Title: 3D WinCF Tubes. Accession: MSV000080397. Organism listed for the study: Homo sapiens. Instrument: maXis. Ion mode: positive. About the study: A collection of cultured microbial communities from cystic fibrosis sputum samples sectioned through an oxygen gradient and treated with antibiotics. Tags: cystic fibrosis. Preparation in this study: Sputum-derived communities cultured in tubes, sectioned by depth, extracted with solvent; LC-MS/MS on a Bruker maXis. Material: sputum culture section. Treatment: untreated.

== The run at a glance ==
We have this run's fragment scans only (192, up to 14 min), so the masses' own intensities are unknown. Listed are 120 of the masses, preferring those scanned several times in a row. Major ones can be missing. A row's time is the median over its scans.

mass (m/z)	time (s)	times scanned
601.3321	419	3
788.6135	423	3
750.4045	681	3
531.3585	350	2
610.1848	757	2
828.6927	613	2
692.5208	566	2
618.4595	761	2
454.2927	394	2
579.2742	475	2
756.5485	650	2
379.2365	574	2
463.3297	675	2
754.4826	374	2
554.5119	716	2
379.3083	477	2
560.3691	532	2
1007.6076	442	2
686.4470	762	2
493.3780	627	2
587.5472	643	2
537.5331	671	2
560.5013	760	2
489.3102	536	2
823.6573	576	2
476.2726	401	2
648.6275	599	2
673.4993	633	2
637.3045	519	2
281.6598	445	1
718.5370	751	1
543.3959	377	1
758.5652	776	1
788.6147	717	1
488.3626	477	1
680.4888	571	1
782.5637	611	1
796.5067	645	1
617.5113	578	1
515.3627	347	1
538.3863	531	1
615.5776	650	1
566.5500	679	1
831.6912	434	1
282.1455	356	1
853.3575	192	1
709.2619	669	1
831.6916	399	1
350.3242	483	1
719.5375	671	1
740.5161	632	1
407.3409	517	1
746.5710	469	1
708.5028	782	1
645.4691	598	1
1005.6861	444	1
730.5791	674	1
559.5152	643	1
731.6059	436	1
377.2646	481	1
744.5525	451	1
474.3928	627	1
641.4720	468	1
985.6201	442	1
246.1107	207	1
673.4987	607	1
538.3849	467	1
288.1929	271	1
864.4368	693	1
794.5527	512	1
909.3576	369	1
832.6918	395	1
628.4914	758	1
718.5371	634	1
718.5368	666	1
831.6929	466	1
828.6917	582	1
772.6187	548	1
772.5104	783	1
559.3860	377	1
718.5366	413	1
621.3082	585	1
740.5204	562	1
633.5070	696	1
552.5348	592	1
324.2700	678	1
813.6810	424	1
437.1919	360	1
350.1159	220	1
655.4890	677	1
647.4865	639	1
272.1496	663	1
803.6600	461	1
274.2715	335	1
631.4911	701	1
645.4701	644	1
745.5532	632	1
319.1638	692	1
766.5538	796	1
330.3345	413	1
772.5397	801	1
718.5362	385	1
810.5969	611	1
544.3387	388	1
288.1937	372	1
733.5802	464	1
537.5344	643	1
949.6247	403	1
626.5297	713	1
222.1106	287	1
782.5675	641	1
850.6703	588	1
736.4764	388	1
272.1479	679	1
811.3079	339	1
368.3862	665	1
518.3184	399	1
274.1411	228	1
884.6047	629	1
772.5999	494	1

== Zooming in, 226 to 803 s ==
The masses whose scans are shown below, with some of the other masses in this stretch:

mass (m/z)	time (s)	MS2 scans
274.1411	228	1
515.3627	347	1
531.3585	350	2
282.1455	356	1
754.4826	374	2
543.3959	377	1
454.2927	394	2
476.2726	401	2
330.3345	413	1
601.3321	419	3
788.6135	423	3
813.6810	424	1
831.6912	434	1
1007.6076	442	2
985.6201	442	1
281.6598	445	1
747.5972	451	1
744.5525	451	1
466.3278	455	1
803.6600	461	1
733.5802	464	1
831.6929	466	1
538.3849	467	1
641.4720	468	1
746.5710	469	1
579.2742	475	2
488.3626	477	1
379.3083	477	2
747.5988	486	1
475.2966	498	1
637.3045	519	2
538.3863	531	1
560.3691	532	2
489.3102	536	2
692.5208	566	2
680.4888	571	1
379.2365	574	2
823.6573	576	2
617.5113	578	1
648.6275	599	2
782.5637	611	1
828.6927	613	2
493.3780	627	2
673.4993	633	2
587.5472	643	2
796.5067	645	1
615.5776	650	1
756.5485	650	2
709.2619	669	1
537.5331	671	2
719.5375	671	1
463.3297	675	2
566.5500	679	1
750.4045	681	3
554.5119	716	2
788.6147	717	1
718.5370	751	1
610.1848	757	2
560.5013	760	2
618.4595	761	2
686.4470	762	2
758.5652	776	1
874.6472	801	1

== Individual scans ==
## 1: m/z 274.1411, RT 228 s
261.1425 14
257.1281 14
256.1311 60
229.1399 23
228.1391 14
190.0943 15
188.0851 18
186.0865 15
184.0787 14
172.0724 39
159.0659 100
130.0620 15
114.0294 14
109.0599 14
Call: Ion formula probably C16H20NO3+. A better scan would help confirm this. Much of the strong signal is not assigned to this ion.

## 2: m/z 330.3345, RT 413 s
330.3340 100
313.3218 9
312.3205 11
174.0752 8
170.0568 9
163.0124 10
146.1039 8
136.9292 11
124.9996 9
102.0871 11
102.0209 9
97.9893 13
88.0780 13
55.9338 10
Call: Composition C20H44NO2+; not identified further. A better scan would help confirm this.

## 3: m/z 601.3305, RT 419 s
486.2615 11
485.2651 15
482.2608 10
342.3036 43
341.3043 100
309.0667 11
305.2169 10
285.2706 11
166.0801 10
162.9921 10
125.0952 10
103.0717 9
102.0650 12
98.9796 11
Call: A weak lead: LPI 18:0, C27H53O12P, [M+H]+. A better scan would help confirm this.
Annotated peaks:
- 485.2651 C25H42O7P+
- 341.3043 C21H41O3+
- 125.0952 C8H13O+

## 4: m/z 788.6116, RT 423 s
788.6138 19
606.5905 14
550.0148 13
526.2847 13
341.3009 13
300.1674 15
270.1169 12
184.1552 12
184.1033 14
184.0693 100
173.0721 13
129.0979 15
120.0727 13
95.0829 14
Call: Ion formula probably C44H87NO8P+.

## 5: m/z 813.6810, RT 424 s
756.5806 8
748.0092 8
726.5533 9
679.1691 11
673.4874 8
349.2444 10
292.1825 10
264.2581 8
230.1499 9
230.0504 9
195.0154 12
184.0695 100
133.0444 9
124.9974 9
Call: Ion formula probably C47H94N2O6P+.

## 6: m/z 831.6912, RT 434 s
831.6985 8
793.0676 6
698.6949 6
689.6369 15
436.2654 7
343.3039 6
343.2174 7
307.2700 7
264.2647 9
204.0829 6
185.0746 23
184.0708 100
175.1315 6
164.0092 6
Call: Ion formula probably C47H96N2O7P+.
Annotated peaks:
- 831.6985 C47H96N2O7P+ (precursor)
- 175.1315 C9H19O3+
- 164.0092 C4H7NO4P+

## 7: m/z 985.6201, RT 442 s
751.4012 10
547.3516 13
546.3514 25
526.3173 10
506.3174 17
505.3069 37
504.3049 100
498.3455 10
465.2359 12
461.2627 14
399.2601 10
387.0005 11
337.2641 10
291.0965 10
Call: Ion formula probably C46H96N2NaO14P2+. A better scan would help confirm this.

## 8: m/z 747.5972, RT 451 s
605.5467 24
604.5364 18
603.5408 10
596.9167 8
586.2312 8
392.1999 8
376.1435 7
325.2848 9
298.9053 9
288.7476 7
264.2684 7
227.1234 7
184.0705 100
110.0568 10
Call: Ion formula probably C41H84N2O7P+. Another ion of the same compound would help confirm this.

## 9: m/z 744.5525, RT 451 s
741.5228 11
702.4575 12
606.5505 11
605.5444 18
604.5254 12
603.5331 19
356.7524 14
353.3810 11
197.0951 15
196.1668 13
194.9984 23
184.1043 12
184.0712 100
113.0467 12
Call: Ion formula probably C41H79NO8P+. Class: Glycerophospholipids.
Annotated peaks:
- 604.5254 C38H70NO4+
- 603.5331 C39H71O4+
- 197.0951 C14H13O+

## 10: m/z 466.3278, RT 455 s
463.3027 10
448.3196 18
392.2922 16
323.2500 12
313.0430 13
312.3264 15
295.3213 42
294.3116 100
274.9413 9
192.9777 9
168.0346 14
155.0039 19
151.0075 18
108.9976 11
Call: Composition C23H49NO6P+; not identified further.

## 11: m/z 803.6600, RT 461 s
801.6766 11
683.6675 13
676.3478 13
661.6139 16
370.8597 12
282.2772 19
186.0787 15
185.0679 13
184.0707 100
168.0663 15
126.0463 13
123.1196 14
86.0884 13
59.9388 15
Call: Ion formula probably C45H92N2O7P+. A better scan would help confirm this.

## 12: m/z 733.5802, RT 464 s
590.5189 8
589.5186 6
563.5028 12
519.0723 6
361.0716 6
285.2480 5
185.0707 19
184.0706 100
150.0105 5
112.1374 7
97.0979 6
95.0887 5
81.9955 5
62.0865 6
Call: Ion formula probably C40H82N2O7P+. A better scan would help confirm this.

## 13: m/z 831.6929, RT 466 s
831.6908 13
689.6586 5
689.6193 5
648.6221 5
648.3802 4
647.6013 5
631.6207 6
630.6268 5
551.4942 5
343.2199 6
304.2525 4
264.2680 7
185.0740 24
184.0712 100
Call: Ion formula probably C47H96N2O7P+.
Annotated peaks:
- 831.6908 C47H96N2O7P+ (precursor)
- 689.6193 C41H86O5P+
- 647.6013 C41H79N2O3+
- 264.2680 C18H34N+

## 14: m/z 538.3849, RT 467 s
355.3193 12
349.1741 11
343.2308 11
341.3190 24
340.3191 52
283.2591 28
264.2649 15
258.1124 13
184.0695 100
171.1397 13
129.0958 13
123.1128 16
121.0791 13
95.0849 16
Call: Ion formula probably C27H57NO7P+.

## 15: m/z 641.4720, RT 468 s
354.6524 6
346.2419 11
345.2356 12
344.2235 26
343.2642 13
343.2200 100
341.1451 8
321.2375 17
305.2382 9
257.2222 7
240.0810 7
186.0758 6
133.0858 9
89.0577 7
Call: Formula candidates: C35H65N2O8+ 0.17.

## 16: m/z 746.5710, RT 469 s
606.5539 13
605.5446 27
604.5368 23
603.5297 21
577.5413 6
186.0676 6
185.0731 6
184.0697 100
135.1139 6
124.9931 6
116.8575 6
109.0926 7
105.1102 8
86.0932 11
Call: Composition C41H81NO8P+; not identified further.

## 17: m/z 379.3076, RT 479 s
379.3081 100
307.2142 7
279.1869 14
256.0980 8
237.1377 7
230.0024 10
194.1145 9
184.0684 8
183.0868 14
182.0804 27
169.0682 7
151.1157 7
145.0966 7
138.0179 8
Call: Ion formula probably C24H40N2Na+. A better scan would help confirm this.

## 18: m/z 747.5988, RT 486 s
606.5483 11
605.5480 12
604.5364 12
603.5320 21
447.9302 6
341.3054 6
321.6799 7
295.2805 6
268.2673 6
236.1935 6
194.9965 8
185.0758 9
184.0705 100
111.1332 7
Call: Ion formula probably C41H84N2O7P+.

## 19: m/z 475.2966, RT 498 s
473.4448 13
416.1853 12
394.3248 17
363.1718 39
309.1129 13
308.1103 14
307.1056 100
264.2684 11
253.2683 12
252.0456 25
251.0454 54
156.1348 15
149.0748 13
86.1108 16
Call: Ion formula probably C28H44O4P+. Class: Organic phosphoric acids and derivatives.
Annotated peaks:
- 363.1718 C20H28O4P+
- 307.1056 C16H20O4P+
- 251.0454 C12H12O4P+
Structure candidates for C28H43O4P [M+H]+, most likely first:
- 0.38 CC(C)(C)CC(C)(C)c1ccc(OP(=O)(O)Oc2ccc(C(C)(C)CC(C)(C)C)cc2)cc1
- 0.06 bis(2,4-ditert-butylphenyl) hydrogen phosphate, CC(C)(C)c1ccc(OP(=O)(O)Oc2ccc(C(C)(C)C)cc2C(C)(C)C)c(C(C)(C)C)c1
- 0.56 other

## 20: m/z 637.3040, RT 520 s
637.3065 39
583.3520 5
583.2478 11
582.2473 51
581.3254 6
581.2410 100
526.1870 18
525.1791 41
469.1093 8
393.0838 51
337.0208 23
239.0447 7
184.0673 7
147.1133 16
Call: Ion formula probably C33H51O8P2+.
Annotated peaks:
- 637.3065 C33H51O8P2+ (precursor)
- 581.2410 C29H43O8P2+ (loss of C4H8)
- 525.1791 C25H35O8P2+
- 393.0838 C15H23O8P2+
Structure candidates for C33H50O8P2 [M+H]+, most likely first:
- 0.47 CC(C)(C)c1ccc(OP2(=O)OCC3(CO2)COP(=O)(Oc2ccc(C(C)(C)C)cc2C(C)(C)C)OC3)c(C(C)(C)C)c1
- 0.53 other

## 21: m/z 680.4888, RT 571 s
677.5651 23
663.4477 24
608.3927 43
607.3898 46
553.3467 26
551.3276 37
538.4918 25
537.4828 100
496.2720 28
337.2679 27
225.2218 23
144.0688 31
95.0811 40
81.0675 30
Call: Not annotated.

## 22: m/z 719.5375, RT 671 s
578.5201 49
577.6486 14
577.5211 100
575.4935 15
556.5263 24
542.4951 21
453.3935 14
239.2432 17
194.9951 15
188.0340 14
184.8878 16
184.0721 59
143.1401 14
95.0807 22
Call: Mass differences fit C2H8NO4P to 578.5201.

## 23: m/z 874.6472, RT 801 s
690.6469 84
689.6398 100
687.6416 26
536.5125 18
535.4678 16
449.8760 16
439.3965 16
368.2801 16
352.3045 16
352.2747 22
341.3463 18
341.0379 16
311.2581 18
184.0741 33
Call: A weak lead: PS 42:1, C48H92NO10P, [M+H]+. A better scan would help confirm this.
Annotated peaks:
- 690.6469 C41H89NO4P+
- 689.6398 C45H85O4+
- 535.4678 C34H63O4+
- 368.2801 C21H38NO4+
- 311.2581 C19H35O3+

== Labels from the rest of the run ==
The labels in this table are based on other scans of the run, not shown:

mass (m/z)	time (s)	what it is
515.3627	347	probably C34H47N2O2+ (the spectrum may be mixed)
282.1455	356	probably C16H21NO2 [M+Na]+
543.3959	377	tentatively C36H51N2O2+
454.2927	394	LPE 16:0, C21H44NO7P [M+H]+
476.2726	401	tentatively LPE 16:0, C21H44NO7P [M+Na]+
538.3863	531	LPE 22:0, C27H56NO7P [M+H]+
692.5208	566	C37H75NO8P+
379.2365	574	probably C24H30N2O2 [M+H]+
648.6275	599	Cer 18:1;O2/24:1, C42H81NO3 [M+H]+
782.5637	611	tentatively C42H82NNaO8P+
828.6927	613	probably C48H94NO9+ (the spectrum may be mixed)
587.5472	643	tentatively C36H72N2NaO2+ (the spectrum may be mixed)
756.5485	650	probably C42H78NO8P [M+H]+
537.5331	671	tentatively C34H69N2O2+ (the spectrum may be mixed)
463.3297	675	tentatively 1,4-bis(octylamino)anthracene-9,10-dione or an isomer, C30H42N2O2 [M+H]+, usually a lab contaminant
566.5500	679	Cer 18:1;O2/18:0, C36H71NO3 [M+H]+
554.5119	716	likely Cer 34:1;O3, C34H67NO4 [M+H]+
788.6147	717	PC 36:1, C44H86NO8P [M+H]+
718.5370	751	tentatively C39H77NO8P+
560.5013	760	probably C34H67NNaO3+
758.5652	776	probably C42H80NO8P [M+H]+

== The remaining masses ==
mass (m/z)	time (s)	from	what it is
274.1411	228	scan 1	tentatively C16H20NO3+ (the spectrum may be mixed)
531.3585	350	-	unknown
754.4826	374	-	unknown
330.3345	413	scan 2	probably C20H44NO2+
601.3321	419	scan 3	tentatively LPI 18:0, C27H53O12P [M+H]+
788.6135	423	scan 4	tentatively C44H87NO8P+
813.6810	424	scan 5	tentatively C47H94N2O6P+
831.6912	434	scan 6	tentatively C47H96N2O7P+
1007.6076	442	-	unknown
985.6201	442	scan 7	tentatively C46H96N2NaO14P2+
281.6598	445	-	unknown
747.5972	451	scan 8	tentatively C41H84N2O7P+
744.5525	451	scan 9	tentatively C41H79NO8P+
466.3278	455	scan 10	probably C23H49NO6P+
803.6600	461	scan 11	tentatively C45H92N2O7P+
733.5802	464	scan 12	tentatively C40H82N2O7P+
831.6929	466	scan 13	tentatively C47H96N2O7P+
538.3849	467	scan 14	tentatively C27H57NO7P+
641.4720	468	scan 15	unknown
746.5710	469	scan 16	probably C41H81NO8P+
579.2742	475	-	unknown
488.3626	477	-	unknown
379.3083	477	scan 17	tentatively C24H40N2Na+
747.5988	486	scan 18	tentatively C41H84N2O7P+
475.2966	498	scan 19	tentatively C28H44O4P+
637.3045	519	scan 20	tentatively C33H51O8P2+
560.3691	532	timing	probably [M+Na]+ of the molecule that gives 538.3863 (LPE 22:0)
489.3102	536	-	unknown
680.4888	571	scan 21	unknown
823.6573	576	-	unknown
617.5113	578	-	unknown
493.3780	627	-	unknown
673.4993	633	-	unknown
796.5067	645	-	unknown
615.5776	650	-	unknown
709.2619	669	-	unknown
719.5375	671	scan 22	unknown
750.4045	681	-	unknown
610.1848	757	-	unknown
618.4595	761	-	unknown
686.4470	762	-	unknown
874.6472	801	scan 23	tentatively PS 42:1, C48H92NO10P [M+H]+

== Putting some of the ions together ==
- At 531 s, 2 masses probably come from one molecule, LPE 22:0 (C27H56NO7P): 538.3863 [M+H]+ and 560.3691 [M+Na]+.